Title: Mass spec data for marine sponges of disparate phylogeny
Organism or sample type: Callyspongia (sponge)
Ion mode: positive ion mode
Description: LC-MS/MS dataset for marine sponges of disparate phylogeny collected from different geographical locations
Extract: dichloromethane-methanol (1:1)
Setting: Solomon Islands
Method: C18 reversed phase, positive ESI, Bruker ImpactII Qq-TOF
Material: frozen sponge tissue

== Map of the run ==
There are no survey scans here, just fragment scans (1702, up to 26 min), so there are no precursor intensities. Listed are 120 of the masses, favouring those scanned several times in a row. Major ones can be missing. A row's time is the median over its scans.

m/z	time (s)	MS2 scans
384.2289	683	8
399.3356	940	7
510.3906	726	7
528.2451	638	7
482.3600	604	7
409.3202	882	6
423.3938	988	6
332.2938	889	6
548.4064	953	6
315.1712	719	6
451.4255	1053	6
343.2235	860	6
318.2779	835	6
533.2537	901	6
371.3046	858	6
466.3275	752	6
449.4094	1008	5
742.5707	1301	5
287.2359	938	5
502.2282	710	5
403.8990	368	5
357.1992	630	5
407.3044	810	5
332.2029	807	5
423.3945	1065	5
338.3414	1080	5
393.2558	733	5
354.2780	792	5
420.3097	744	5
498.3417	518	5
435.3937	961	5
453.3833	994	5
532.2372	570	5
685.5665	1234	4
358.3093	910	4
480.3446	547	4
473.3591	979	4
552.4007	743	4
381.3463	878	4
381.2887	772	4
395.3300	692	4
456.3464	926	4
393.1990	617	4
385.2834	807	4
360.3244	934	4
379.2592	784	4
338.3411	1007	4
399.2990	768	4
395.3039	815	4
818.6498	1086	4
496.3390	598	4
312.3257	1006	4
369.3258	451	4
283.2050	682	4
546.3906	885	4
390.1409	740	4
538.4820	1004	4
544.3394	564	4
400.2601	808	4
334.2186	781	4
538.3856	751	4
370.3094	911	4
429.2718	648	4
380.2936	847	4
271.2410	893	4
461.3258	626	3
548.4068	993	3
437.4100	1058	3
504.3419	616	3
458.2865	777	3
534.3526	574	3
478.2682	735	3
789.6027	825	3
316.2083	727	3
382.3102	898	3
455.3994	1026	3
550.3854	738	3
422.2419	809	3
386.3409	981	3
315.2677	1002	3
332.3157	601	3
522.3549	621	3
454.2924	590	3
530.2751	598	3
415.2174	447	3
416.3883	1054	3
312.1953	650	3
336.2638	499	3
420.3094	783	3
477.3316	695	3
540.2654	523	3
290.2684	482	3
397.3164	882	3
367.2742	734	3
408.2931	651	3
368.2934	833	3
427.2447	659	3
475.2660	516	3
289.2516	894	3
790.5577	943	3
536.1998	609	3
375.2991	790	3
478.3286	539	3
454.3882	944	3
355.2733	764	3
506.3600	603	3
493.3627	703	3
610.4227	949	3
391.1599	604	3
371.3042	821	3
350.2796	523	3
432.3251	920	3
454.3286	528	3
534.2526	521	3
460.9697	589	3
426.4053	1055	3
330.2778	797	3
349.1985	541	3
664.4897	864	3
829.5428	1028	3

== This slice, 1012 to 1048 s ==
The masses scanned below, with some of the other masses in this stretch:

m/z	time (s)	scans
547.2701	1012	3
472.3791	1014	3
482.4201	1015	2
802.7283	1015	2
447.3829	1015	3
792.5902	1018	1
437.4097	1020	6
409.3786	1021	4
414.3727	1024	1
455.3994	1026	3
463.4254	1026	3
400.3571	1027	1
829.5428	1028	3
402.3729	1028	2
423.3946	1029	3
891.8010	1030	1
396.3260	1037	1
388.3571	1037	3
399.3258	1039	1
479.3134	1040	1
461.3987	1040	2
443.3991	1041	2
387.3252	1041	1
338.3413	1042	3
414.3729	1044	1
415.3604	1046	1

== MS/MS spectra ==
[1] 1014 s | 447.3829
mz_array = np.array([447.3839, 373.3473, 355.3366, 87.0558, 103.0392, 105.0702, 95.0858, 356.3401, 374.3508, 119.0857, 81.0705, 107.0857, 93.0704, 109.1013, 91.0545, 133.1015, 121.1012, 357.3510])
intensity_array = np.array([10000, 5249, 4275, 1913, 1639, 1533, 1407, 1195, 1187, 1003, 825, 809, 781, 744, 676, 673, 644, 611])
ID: Best ion formula, uncertain: C29H51O3+. Another ion of the same compound would help confirm this. Estimated probability 0.86.
Peak assignments: 81.0705 C6H9+; 91.0545 C7H7+; 93.0704 C7H9+; 95.0858 C7H11+; 103.0392 C4H7O3+; 105.0702 C8H9+; 107.0857 C8H11+; 109.1013 C8H13+; 119.0857 C9H11+; 121.1012 C9H13+; 133.1015 C10H13+; 355.3366 C26H43+ (loss of C3H8O3); 357.3510 C26H45+ (loss of C3H6O3); 373.3473 C26H45O+ (loss of C3H6O2); 447.3839 C29H51O3+ (precursor)

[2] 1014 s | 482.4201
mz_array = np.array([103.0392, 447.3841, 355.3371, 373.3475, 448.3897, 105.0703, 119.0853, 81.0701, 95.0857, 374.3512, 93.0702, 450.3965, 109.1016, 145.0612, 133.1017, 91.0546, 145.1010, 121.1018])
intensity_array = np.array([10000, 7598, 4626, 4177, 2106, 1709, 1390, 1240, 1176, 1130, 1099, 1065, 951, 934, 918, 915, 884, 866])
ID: A weak lead: MG 26:3, C29H52O4, [M+NH4]+. Estimated probability 0.91.
Peak assignments: 81.0701 C6H9+; 91.0546 C7H7+; 93.0702 C7H9+; 95.0857 C7H11+; 103.0392 C4H7O3+; 105.0703 C8H9+; 109.1016 C8H13+; 119.0853 C9H11+; 121.1018 C9H13+; 133.1017 C10H13+; 145.1010 C11H13+; 355.3371 C26H43+; 373.3475 C26H45O+; 447.3841 C29H51O3+ (loss of H2O + NH3)

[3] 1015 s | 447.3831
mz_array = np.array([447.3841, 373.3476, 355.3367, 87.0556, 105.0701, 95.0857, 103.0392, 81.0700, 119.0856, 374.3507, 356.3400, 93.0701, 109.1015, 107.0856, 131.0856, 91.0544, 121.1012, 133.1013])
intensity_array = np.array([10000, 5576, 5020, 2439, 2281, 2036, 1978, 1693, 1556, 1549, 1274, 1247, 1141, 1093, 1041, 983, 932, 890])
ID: Elutes with scan 2, and together they fit one molecule, C29H52O4, as [M+NH4]+ there and [M+H-H2O]+ here. Going by this scan only: Small ions: 133.1013 C10H13+, 131.0856 C10H11+, 121.1012 C9H13+, 119.0856 C9H11+, 109.1015 C8H13+, 107.0856 C8H11+, 105.0701 C8H9+, 103.0392 C4H7O3+, 95.0857 C7H11+, 93.0701 C7H9+, 91.0544 C7H7+, 87.0556 C3H7N2O+, 81.0700 C6H9+. Commonly read as 91.0544 (benzyl or tropylium), though other structures fit. Formula: undetermined. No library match.

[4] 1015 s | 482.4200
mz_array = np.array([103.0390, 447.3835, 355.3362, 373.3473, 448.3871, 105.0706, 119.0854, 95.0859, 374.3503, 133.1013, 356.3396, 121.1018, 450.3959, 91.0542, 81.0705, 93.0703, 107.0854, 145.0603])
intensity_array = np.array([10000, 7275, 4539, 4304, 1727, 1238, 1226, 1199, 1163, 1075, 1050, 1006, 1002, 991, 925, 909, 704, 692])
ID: A weak lead: MG 26:3, C29H52O4, [M+NH4]+. Estimated probability 0.91.
Peak assignments: 81.0705 C6H9+; 91.0542 C7H7+; 93.0703 C7H9+; 95.0859 C7H11+; 103.0390 C4H7O3+; 105.0706 C8H9+; 107.0854 C8H11+; 119.0854 C9H11+; 121.1018 C9H13+; 133.1013 C10H13+; 355.3362 C26H43+; 373.3473 C26H45O+; 447.3835 C29H51O3+ (loss of H2O + NH3); 450.3959 C28H52NO3+ (loss of CH4O)

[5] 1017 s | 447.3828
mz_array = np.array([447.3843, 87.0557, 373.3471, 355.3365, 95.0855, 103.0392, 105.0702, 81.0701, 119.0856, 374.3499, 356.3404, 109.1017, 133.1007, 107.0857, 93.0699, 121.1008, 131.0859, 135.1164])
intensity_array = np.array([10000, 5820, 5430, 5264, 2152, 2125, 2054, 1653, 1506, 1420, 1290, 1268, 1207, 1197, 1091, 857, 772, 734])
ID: Comes out with scan 2, and together they fit one molecule, C29H52O4, as [M+NH4]+ there and [M+H-H2O]+ here. So this ion is probably C29H51O3+.
Peak assignments: 81.0701 C6H9+; 93.0699 C7H9+; 95.0855 C7H11+; 103.0392 C4H7O3+; 105.0702 C8H9+; 107.0857 C8H11+; 109.1017 C8H13+; 119.0856 C9H11+; 121.1008 C9H13+; 131.0859 C10H11+; 133.1007 C10H13+; 135.1164 C10H15+; 355.3365 C26H43+ (loss of C3H8O3); 373.3471 C26H45O+ (loss of C3H6O2); 447.3843 C29H51O3+ (precursor)
Ranked candidates for C29H50O3 [M+H]+: 9% CC1=C(C)C(=O)C2(CCC(C)CCCC(C)CCCC(C)CCCC(C)C)OC2(C)C1=O; 6% CC1=C(C)C2=C(CCC(C)(CCCC(C)CCCC(C)CCCC(C)C)O2)C(C)(O)C1=O; 4% CC1=C(C)C(C)(O)C(=O)C2=C1OC(C)(CCCC(C)CCCC(C)CCCC(C)C)CC2; 81% none of these

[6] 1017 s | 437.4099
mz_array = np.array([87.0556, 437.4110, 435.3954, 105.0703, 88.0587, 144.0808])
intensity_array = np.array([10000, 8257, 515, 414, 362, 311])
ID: Ranked ion formulas (unconfirmed): C27H53N2O2+ 0.71. If right, neutral C27H52N2O2, [M+H]+. Assuming C27H53N2O2+: fragment formulas: 105.0703 C8H9+, 87.0556 C3H7N2O+. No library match.

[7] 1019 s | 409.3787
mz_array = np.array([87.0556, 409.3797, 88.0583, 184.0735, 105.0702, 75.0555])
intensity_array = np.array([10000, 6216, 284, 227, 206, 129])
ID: Small ions: 87.0556 C3H7N2O+. Ranked ion formulas (unconfirmed): C25H49N2O2+ 0.62. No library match.

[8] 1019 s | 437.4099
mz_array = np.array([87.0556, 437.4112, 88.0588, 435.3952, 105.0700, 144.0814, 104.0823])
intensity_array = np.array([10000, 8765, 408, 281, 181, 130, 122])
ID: Small ions: 87.0556 C3H7N2O+. Ranked ion formulas (unconfirmed): C27H53N2O2+ 0.72. If right, neutral C27H52N2O2, [M+H]+. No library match.

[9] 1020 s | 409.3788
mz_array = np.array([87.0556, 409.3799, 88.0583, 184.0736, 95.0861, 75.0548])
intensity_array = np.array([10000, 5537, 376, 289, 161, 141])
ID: Small ions: 87.0556 C3H7N2O+. Ranked ion formulas (unconfirmed): C25H49N2O2+ 0.62. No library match.

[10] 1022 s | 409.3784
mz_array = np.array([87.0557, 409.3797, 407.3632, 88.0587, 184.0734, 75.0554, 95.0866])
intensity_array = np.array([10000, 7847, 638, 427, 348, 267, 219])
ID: Small ions: 87.0557 C3H7N2O+. Ranked ion formulas (unconfirmed): C25H49N2O2+ 0.71. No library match.

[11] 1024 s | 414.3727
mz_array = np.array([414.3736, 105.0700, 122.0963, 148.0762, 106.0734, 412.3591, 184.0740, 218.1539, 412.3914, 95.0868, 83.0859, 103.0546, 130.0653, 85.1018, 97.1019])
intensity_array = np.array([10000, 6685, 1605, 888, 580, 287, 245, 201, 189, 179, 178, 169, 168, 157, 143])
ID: C28H48NO+; most likely C28H47NO as [M+H]+. No structure assigned. Estimated probability 0.94.
Peak assignments: 105.0700 C8H9+; 122.0963 C8H12N+; 148.0762 C9H10NO+; 414.3736 C28H48NO+ (precursor)

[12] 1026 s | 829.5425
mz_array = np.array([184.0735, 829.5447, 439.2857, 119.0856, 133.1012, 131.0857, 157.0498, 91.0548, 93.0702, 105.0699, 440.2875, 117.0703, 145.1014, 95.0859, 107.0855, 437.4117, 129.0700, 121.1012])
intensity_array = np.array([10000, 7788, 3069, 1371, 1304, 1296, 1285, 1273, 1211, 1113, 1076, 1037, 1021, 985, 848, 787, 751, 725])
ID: Small ions: 145.1014 C11H13+, 133.1012 C10H13+, 131.0857 C10H11+, 129.0700 C10H9+, 121.1012 C9H13+, 119.0856 C9H11+, 117.0703 C9H9+, 107.0855 C8H11+, 105.0699 C8H9+, 95.0859 C7H11+, 93.0702 C7H9+, 91.0548 C7H7+. Formula: undetermined. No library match.

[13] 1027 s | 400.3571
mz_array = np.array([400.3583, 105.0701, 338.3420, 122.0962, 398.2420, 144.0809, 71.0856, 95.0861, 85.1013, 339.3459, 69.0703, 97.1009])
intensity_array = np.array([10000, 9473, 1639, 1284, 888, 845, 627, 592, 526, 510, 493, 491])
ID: C27H46NO+; most likely C27H45NO as [M+H]+. No structure assigned. Estimated probability 0.91.
Peak assignments: 69.0703 C5H9+; 71.0856 C5H11+; 85.1013 C6H13+; 95.0861 C7H11+; 97.1009 C7H13+; 105.0701 C8H9+; 122.0962 C8H12N+; 144.0809 C10H10N+; 400.3583 C27H46NO+ (precursor)

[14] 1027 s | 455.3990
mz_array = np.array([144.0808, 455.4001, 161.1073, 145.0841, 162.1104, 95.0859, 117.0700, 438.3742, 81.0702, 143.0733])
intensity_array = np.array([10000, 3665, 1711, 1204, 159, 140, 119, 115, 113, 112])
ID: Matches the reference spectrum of tryptamine-C20:0. Formula C30H50N2O, ion [M+H]+, structure CCCCCCCCCCCCCCCCCCCC(O)=NCCc1c[nH]c2ccccc12. The spectrum does not place double bonds or branches.
Peak assignments: 144.0808 C10H10N+; 161.1073 C10H13N2+; 438.3742 C30H48NO+ (loss of NH3); 455.4001 C30H51N2O+ (precursor)

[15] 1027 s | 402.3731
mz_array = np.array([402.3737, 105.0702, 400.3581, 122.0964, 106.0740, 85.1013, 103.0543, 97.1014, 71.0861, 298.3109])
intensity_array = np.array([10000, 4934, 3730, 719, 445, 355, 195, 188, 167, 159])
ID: C27H48NO+; most likely C27H47NO as [M+H]+. No structure assigned. Estimated probability 0.98.
Peak assignments: 85.1013 C6H13+; 105.0702 C8H9+; 122.0964 C8H12N+; 402.3737 C27H48NO+ (precursor)
Ranked candidates for C27H47NO [M+H]+: 18% CCCCCCCCCCCCCCCCCCC(=O)NCCc1ccccc1 (in silico); 82% none of these

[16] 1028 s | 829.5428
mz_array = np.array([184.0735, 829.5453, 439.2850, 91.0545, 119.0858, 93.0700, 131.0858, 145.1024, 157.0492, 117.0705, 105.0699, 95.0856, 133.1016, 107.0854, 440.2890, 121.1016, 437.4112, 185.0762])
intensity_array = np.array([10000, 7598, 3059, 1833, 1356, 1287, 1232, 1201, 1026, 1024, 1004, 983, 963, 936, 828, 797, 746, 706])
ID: Small ions: 133.1016 C10H13+, 131.0858 C10H11+, 121.1016 C9H13+, 119.0858 C9H11+, 117.0705 C9H9+, 107.0854 C8H11+, 105.0699 C8H9+, 95.0856 C7H11+, 93.0700 C7H9+, 91.0545 C7H7+. Commonly read as 91.0545 (benzyl or tropylium), though other structures fit. Formula: undetermined. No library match.

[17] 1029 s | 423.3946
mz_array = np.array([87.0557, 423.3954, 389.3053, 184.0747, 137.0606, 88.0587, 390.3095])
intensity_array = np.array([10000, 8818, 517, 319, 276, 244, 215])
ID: Small ions: 87.0557 C3H7N2O+. Ranked ion formulas (unconfirmed): C26H51N2O2+ 0.45. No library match.

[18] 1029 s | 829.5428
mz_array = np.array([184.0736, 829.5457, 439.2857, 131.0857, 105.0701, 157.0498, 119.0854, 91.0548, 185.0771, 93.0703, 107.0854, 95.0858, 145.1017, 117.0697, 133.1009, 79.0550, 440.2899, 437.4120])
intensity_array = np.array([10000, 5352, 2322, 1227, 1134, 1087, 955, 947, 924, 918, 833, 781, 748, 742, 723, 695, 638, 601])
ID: Small ions: 145.1017 C11H13+, 133.1009 C10H13+, 131.0857 C10H11+, 119.0854 C9H11+, 117.0697 C9H9+, 107.0854 C8H11+, 105.0701 C8H9+, 95.0858 C7H11+, 93.0703 C7H9+, 91.0548 C7H7+, 79.0550 C6H7+. Formula: undetermined. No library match.

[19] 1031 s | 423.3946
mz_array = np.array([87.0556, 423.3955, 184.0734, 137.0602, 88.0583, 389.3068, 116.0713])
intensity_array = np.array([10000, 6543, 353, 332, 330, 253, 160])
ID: Small ions: 87.0556 C3H7N2O+. Ranked ion formulas (unconfirmed): C26H51N2O2+ 0.56. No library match.

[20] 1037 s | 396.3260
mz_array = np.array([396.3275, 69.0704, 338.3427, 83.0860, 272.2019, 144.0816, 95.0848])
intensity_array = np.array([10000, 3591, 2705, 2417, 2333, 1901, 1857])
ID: Best ion formula, uncertain: C27H42NO+. A better scan would help confirm this. Estimated probability 0.81.
Peak assignments: 69.0704 C5H9+; 83.0860 C6H11+; 95.0848 C7H11+; 272.2019 C18H26NO+ (loss of C9H16); 396.3275 C27H42NO+ (precursor)

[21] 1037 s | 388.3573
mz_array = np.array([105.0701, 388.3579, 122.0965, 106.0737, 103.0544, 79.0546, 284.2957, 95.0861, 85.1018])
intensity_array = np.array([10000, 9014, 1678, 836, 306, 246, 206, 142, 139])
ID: Level 2: C26H45NO | [M+H]+ | CCCCCCCCCCCCCCCCCC(=O)NCCc1ccccc1 Chain isomers are possible.
Peak assignments: 79.0546 C6H7+; 85.1018 C6H13+; 95.0861 C7H11+; 103.0544 C8H7+; 105.0701 C8H9+; 122.0965 C8H12N+; 284.2957 C18H38NO+ (loss of C8H8); 388.3579 C26H46NO+ (precursor)

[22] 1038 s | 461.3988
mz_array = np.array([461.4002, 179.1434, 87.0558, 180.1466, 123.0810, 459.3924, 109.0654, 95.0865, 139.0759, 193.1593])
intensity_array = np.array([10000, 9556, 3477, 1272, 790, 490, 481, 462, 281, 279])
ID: Best ion formula, uncertain: C30H53O3+. Estimated probability 0.54.
Peak assignments: 109.0654 C7H9O+; 123.0810 C8H11O+; 179.1434 C12H19O+; 461.4002 C30H53O3+ (precursor)

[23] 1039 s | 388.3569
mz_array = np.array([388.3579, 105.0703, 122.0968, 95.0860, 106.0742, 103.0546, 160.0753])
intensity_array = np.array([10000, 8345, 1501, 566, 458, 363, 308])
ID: [M+H]+ of C26H45NO; a weak lead is N-(2-phenylethyl)octadecanamide, CCCCCCCCCCCCCCCCCC(=O)NCCc1ccccc1 or something close to it. This structure is predicted, not taken from a compound database. Estimated probability 0.67. Likely class: Fatty Acyls.
Peak assignments: 95.0860 C7H11+; 103.0546 C8H7+; 105.0703 C8H9+; 122.0968 C8H12N+; 388.3579 C26H46NO+ (precursor)

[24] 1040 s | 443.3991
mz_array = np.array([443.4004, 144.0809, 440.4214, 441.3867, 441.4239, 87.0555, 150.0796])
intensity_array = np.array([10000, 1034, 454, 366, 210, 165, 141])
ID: Small ions: 144.0809 C10H10N+, 87.0555 C3H7N2O+. Formula: undetermined. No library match.

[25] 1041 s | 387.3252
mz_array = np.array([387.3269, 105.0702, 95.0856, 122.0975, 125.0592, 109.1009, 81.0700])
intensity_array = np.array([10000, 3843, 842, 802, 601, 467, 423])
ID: Best ion formula, uncertain: C26H43O2+. Estimated probability 0.66.
Peak assignments: 81.0700 C6H9+; 95.0856 C7H11+; 105.0702 C8H9+; 109.1009 C8H13+; 125.0592 C7H9O2+; 387.3269 C26H43O2+ (precursor)

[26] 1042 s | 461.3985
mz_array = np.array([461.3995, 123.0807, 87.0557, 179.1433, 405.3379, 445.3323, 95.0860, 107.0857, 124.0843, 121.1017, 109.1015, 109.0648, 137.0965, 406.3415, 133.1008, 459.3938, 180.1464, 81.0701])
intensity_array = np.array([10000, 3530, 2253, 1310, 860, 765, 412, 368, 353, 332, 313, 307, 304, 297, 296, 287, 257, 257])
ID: Precursor loses C4H8 to 405.3379. Small ions: 137.0965 C9H13O+, 133.1008 C10H13+, 123.0807 C8H11O+, 121.1017 C9H13+, 109.1015 C8H13+, 107.0857 C8H11+, 95.0860 C7H11+, 87.0557 C3H7N2O+, 81.0701 C6H9+. Formula: undetermined. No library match.

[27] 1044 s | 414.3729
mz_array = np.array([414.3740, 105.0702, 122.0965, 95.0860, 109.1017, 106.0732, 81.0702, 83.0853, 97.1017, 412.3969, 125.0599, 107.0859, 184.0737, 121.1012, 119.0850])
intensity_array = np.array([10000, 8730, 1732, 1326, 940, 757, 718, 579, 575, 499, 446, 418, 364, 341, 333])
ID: C28H48NO+; most likely C28H47NO as [M+H]+. No structure assigned. Estimated probability 0.93.
Peak assignments: 81.0702 C6H9+; 83.0853 C6H11+; 95.0860 C7H11+; 97.1017 C7H13+; 105.0702 C8H9+; 107.0859 C8H11+; 109.1017 C8H13+; 122.0965 C8H12N+; 414.3740 C28H48NO+ (precursor)

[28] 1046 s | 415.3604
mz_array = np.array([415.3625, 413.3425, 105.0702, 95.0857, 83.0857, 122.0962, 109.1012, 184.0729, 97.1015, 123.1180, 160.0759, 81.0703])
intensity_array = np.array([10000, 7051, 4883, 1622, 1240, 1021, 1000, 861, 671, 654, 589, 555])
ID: Small ions: 122.0962 C8H12N+, 109.1012 C8H13+, 105.0702 C8H9+, 97.1015 C7H13+, 95.0857 C7H11+, 83.0857 C6H11+, 81.0703 C6H9+. Formula: undetermined. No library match.

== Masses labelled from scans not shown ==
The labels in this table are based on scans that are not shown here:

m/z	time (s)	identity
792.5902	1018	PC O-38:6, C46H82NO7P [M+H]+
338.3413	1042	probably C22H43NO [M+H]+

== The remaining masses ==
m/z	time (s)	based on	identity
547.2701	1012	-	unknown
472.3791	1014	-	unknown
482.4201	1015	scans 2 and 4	tentatively MG 26:3, C29H52O4 [M+NH4]+
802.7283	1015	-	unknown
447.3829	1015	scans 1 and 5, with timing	probably [M+H-H2O]+ of the molecule that gives 482.4201 (tentatively MG 26:3)
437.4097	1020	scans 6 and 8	unknown
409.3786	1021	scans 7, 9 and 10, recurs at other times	unknown (perhaps background, or a peak's tail)
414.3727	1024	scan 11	probably C28H47NO [M+H]+
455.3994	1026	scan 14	putatively tryptamine-C20:0 or an isomer, C30H50N2O [M+H]+
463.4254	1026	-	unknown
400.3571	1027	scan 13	probably C27H45NO [M+H]+
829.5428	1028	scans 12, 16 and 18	unknown
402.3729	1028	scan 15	probably C27H47NO [M+H]+
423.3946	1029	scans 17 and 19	unknown
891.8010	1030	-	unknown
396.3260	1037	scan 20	tentatively C27H42NO+
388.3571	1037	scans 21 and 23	putatively CCCCCCCCCCCCCCCCCC(=O)NCCc1ccccc1 or an isomer, C26H45NO [M+H]+
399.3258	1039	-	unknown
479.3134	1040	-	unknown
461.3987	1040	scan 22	tentatively C30H53O3+
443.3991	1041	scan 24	unknown
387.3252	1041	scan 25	tentatively C26H43O2+
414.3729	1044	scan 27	probably C28H47NO [M+H]+
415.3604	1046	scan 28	unknown

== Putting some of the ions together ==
- At 1015 s, 2 masses probably come from one molecule, tentatively MG 26:3 (C29H52O4): 482.4201 [M+NH4]+ and 447.3829 [M+H-H2O]+.